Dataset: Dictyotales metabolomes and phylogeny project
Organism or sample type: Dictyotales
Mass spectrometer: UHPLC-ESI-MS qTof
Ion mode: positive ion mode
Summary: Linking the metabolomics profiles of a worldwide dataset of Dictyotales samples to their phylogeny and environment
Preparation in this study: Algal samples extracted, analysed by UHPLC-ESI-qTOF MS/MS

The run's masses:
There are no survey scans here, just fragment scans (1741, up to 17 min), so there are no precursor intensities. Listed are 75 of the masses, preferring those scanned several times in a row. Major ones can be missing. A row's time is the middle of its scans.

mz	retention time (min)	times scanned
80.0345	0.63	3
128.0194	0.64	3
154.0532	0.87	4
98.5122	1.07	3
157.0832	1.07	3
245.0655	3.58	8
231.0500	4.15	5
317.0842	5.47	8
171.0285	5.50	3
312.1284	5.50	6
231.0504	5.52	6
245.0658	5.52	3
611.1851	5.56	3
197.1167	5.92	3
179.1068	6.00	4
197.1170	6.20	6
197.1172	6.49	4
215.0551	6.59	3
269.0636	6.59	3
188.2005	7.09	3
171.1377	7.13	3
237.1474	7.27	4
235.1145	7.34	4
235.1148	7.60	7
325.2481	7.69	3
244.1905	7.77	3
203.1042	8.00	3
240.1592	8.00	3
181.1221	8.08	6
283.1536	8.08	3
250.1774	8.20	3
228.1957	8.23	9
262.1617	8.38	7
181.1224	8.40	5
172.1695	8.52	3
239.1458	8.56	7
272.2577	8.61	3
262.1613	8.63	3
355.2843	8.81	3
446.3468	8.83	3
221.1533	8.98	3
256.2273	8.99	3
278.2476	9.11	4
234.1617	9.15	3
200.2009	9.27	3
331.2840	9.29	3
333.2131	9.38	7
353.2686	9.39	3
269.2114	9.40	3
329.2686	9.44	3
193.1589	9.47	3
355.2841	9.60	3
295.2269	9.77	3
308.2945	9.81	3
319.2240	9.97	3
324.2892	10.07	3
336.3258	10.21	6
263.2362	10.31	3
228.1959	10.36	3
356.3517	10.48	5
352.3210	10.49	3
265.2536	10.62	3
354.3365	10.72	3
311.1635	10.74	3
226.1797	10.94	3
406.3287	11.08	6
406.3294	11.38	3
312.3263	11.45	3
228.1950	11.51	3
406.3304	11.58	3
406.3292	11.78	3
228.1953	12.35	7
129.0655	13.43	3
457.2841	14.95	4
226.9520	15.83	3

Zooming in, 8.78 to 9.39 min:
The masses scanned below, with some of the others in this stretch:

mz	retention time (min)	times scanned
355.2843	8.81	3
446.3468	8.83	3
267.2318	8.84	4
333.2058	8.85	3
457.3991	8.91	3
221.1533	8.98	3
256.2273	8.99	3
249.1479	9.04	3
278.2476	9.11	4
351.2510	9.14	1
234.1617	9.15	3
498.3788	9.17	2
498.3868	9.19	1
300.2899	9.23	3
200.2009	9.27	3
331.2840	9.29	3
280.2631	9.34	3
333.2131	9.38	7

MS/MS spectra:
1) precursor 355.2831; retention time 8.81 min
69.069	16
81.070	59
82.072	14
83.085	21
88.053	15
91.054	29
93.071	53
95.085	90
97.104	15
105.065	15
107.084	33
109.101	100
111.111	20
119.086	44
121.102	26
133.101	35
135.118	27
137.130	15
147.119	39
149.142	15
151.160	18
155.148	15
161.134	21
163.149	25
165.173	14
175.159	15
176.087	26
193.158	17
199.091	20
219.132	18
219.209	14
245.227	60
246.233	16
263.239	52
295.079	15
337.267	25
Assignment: C21H39O4+; most likely C21H38O4 as [M+H]+. No structure assigned.

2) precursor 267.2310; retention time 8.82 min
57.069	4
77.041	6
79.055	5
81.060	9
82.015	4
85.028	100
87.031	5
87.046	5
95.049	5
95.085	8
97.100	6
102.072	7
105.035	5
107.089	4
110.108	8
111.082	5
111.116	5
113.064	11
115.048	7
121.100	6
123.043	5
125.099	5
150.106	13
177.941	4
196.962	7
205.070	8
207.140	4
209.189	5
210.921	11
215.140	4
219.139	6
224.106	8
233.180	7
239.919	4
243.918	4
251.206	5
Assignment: Composition C17H31O2+; not identified further. Estimated probability 0.92. Likely class: Prenol lipids.
Peak formulas, by exact mass:
79.055 C6H7+ (C11H24O2 lost)
85.028 C4H5O2+ (C13H26 lost)
95.049 C6H7O+ (C11H24O lost)
95.085 C7H11+ (C10H20O2 lost)
111.116 C8H15+ (C9H16O2 lost)
121.100 C9H13+ (C8H18O2 lost)
209.189 C14H25O+ (C3H6O lost)
Possible structures for C17H30O2 [M+H]+ (probability):
46% Hydroprene, CCOC(=O)C=C(C)C=CCC(C)CCCC(C)C
4% tridecyl but-3-ynoate, C#CCC(=O)OCCCCCCCCCCCCC
50% something else

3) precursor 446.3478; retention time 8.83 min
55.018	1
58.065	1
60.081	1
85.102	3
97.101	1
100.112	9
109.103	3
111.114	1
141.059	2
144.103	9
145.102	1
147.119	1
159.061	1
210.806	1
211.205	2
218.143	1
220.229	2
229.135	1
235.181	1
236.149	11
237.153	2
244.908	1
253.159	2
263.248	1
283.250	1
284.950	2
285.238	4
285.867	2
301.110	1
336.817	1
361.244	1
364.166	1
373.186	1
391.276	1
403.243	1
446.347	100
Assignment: Fragments are those of a lyso-DGTS or lyso-DGTA betaine lipid. Mass fits LDGTS 14:0, C24H47NO6, as [M+H]+.
Peak formulas, by exact mass:
55.018 C3H3O+
58.065 C3H8N+
85.102 C6H13+
97.101 C7H13+
100.112 C6H14N+
211.205 C14H27O+
236.149 C10H22NO5+
446.347 C24H48NO6+ precursor

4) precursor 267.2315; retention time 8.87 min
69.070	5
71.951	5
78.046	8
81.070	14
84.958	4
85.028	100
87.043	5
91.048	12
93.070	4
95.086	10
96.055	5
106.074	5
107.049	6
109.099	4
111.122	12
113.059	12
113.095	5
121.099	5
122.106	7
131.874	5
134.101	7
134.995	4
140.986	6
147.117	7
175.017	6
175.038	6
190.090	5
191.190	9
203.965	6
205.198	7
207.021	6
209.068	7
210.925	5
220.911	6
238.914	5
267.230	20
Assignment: Composition C17H31O2+; not identified further. Estimated probability 0.95. Likely class: Prenol lipids.
Peak formulas, by exact mass:
69.070 C5H9+ (C12H22O2 lost)
81.070 C6H9+ (C11H22O2 lost)
85.028 C4H5O2+ (C13H26 lost)
87.043 C4H7O2+ (C13H24 lost)
93.070 C7H9+ (C10H22O2 lost)
95.086 C7H11+ (C10H20O2 lost)
107.049 C7H7O+
267.230 C17H31O2+ precursor
Possible structures for C17H30O2 [M+H]+ (probability):
46% Hydroprene, CCOC(=O)C=C(C)C=CCC(C)CCCC(C)C
3% ethyl 2,7,11-trimethyldodeca-2,4-dienoate, CCOC(=O)C(C)=CC=CCC(C)CCCC(C)C
51% something else

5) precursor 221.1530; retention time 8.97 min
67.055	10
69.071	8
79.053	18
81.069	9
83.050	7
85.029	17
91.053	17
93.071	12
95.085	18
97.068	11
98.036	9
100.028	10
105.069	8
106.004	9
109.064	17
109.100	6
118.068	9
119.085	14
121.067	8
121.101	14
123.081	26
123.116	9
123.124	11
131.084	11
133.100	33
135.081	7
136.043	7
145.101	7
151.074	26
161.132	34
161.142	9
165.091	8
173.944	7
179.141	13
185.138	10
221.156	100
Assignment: Precursor loses C4H8 to 165.091, C2H4O2 to 161.132. Fragments with one fitting formula: 161.132 C12H17+, 145.101 C11H13+, 135.081 C9H11O+, 123.116 C9H15+, 123.081 C8H11O+, 121.101 C9H13+, 119.085 C9H11+, 95.085 C7H11+, 85.029 C4H5O2+, 81.069 C6H9+, 79.053 C6H7+, 67.055 C5H7+. Formula: undetermined. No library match.

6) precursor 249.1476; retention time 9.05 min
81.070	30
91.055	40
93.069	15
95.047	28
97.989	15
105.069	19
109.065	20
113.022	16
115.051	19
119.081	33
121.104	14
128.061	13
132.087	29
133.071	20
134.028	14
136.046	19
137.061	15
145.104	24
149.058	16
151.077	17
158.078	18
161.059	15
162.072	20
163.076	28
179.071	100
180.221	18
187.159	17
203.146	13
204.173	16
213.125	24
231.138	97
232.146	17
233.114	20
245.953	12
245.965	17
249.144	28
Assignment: Composition C15H21O3+; not identified further.

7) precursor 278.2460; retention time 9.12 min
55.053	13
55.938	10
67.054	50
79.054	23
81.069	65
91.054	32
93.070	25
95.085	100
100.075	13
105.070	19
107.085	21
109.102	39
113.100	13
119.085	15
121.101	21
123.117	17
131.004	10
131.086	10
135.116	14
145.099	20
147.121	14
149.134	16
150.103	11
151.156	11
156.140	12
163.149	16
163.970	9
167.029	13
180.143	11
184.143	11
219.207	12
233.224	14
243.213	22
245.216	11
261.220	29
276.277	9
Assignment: A weak lead: FA 18:3 amide, C18H31NO, [M+H]+. Estimated probability 0.52.
Peak formulas, by exact mass:
67.054 C5H7+
79.054 C6H7+ (C12H25NO lost)
81.069 C6H9+ (C12H23NO lost)
91.054 C7H7+ (C11H25NO lost)
93.070 C7H9+ (C11H23NO lost)
95.085 C7H11+ (C11H21NO lost)
100.075 C5H10NO+ (C13H22 lost)
105.070 C8H9+ (C10H23NO lost)
107.085 C8H11+ (C10H21NO lost)
109.102 C8H13+ (C10H19NO lost)
119.085 C9H11+ (C9H21NO lost)
121.101 C9H13+ (C9H19NO lost)
123.117 C9H15+ (C9H17NO lost)
131.086 C10H11+
135.116 C10H15+ (C8H17NO lost)
150.103 C10H14O+•
163.149 C12H19+ (C6H13NO lost)

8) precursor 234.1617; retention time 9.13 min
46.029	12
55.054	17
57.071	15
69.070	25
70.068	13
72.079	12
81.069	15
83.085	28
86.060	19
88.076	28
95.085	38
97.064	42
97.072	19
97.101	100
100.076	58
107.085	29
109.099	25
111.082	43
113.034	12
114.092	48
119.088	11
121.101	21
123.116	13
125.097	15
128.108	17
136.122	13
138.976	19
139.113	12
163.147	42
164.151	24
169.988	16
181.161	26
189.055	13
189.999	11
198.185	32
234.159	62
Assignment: Precursor loses HCl to 198.185. Fragments with one fitting formula: 163.147 C12H19+, 125.097 C8H13O+, 114.092 C6H12NO+, 107.085 C8H11+, 100.076 C5H10NO+, 97.101 C7H13+, 88.076 C4H10NO+, 86.060 C4H8NO+, 83.085 C6H11+, 69.070 C5H9+, 57.071 C4H9+, 55.054 C4H7+. Formula: undetermined. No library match.

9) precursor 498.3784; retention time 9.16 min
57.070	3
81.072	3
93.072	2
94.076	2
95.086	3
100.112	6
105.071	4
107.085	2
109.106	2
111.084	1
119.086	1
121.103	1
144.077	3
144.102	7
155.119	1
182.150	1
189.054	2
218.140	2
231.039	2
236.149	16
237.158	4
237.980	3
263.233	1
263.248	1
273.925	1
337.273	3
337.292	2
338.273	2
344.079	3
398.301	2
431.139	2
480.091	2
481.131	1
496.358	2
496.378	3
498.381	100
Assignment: lyso-DGTS or lyso-DGTA betaine lipid; LDGTS 18:2; C28H51NO6; [M+H]+.
Peak formulas, by exact mass:
57.070 C4H9+
95.086 C7H11+
100.112 C6H14N+
107.085 C8H11+
119.086 C9H11+
144.102 C7H14NO2+
189.054 C11H9O3+
236.149 C10H22NO5+
337.273 C21H37O3+ (C7H15NO3 lost)
498.381 C28H52NO6+ precursor

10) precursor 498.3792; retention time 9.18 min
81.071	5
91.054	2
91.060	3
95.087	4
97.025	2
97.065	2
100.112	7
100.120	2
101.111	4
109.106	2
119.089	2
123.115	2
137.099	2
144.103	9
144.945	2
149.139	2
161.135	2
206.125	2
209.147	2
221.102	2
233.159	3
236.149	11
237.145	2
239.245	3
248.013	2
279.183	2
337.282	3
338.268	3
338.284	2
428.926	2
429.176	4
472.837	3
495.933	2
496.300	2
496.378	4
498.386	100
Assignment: [M+H]+ of LDGTS 18:2, C28H51NO6 (rule-based lipid annotation). The chain is known only by its carbons and double bonds.
Peak formulas, by exact mass:
81.071 C6H9+
91.054 C7H7+
97.065 C6H9O+
100.112 C6H14N+
221.102 C9H17O6+
236.149 C10H22NO5+
279.183 C16H25NO3+•
338.268 C20H36NO3+ (C8H16O3 lost)

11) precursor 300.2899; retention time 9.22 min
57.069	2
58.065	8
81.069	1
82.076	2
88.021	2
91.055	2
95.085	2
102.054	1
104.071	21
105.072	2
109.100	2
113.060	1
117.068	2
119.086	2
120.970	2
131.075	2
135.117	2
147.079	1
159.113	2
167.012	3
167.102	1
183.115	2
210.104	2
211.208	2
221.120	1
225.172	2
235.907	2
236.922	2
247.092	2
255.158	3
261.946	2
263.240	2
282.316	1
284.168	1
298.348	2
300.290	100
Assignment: Composition C18H38NO2+; not identified further. Estimated probability 0.95.
Peak formulas, by exact mass:
57.069 C4H9+
58.065 C3H8N+
81.069 C6H9+
91.055 C7H7+
95.085 C7H11+
102.054 C4H8NO2+ (C14H30 lost)
104.071 C4H10NO2+ (C14H28 lost)
113.060 C6H9O2+
119.086 C9H11+
135.117 C10H15+
300.290 C18H38NO2+ precursor

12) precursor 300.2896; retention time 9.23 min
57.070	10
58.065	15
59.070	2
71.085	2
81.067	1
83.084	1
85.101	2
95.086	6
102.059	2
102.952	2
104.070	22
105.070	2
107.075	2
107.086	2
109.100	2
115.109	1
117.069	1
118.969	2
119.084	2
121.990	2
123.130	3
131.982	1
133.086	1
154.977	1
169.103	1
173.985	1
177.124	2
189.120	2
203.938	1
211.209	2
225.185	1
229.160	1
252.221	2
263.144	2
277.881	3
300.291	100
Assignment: Composition C18H38NO2+; not identified further. Estimated probability 1.00. Likely class: Carboxylic acids and derivatives.
Peak formulas, by exact mass:
57.070 C4H9+
58.065 C3H8N+
71.085 C5H11+
85.101 C6H13+
95.086 C7H11+
104.070 C4H10NO2+ (C14H28 lost)
105.070 C8H9+
107.086 C8H11+
109.100 C8H13+
300.291 C18H38NO2+ precursor

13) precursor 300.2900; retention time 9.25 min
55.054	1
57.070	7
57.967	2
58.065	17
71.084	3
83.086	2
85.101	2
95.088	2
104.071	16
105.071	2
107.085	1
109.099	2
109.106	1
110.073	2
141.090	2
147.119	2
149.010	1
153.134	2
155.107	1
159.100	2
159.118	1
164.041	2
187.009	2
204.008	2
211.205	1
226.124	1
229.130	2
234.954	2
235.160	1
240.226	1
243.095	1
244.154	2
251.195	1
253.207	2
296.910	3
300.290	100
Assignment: Composition C18H38NO2+; not identified further. Estimated probability 0.99. Likely class: Carboxylic acids and derivatives.
Peak formulas, by exact mass:
55.054 C4H7+
57.070 C4H9+
58.065 C3H8N+
83.086 C6H11+
85.101 C6H13+
104.071 C4H10NO2+ (C14H28 lost)
107.085 C8H11+
141.090 C8H13O2+
155.107 C9H15O2+
211.205 C14H27O+ (C4H11NO lost)
300.290 C18H38NO2+ precursor

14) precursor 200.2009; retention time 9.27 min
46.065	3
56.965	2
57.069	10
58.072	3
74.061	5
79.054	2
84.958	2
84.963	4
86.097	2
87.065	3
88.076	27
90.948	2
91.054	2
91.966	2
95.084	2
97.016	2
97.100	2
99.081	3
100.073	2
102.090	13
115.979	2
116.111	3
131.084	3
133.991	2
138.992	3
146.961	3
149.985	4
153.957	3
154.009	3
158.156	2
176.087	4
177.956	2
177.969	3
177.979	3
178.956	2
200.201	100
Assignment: C12H26NO+; most likely C12H25NO as [M+H]+. No structure assigned. Estimated probability 0.92.
Peak formulas, by exact mass:
46.065 C2H8N+ (C10H18O lost)
57.069 C4H9+ (C8H17NO lost)
74.061 C3H8NO+ (C9H18 lost)
79.054 C6H7+
86.097 C5H12N+ (C7H14O lost)
88.076 C4H10NO+ (C8H16 lost)
97.100 C7H13+ (C5H13NO lost)
99.081 C6H11O+ (C6H15N lost)
102.090 C5H12NO+ (C7H14 lost)
200.201 C12H26NO+ precursor
Possible structures for C12H25NO [M+H]+ (probability):
48% Dodecanamide, CCCCCCCCCCCC(N)=O
52% something else

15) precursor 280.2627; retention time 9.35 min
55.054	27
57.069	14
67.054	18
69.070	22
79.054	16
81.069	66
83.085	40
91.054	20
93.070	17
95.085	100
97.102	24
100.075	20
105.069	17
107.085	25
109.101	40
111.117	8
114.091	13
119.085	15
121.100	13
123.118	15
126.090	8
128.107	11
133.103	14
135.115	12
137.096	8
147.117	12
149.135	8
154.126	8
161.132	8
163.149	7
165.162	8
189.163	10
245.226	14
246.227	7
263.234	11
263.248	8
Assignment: Composition C18H34NO+; not identified further. Estimated probability 1.00. Likely class: Fatty Acyls.
Peak formulas, by exact mass:
55.054 C4H7+
57.069 C4H9+
67.054 C5H7+
69.070 C5H9+
79.054 C6H7+
81.069 C6H9+ (C12H25NO lost)
83.085 C6H11+ (C12H23NO lost)
91.054 C7H7+
93.070 C7H9+ (C11H25NO lost)
95.085 C7H11+ (C11H23NO lost)
97.102 C7H13+ (C11H21NO lost)
100.075 C5H10NO+ (C13H24 lost)
105.069 C8H9+
107.085 C8H11+ (C10H23NO lost)
109.101 C8H13+ (C10H21NO lost)
111.117 C8H15+ (C10H19NO lost)
114.091 C6H12NO+ (C12H22 lost)
119.085 C9H11+
128.107 C7H14NO+ (C11H20 lost)
137.096 C9H13O+ (C9H21N lost)
147.117 C11H15+
163.149 C12H19+ (C6H15NO lost)
245.226 C18H29+ (H2O + NH3 lost)

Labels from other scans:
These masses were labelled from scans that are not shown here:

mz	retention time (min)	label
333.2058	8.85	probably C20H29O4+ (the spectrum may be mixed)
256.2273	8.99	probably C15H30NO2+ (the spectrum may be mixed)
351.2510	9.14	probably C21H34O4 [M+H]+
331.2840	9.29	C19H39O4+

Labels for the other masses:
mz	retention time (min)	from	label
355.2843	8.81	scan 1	probably C21H38O4 [M+H]+
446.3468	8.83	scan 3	LDGTS 14:0, C24H47NO6 [M+H]+
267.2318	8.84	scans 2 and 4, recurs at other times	C17H31O2+ (perhaps background, or a peak's tail)
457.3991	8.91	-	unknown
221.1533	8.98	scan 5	unknown
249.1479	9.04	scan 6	probably C15H21O3+
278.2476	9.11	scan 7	tentatively FA 18:3 amide, C18H31NO [M+H]+
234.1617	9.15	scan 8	unknown
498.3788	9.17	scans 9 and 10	LDGTS 18:2, C28H51NO6 [M+H]+
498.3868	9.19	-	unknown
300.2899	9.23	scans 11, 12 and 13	C18H38NO2+
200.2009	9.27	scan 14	probably C12H25NO [M+H]+
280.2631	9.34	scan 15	C18H34NO+
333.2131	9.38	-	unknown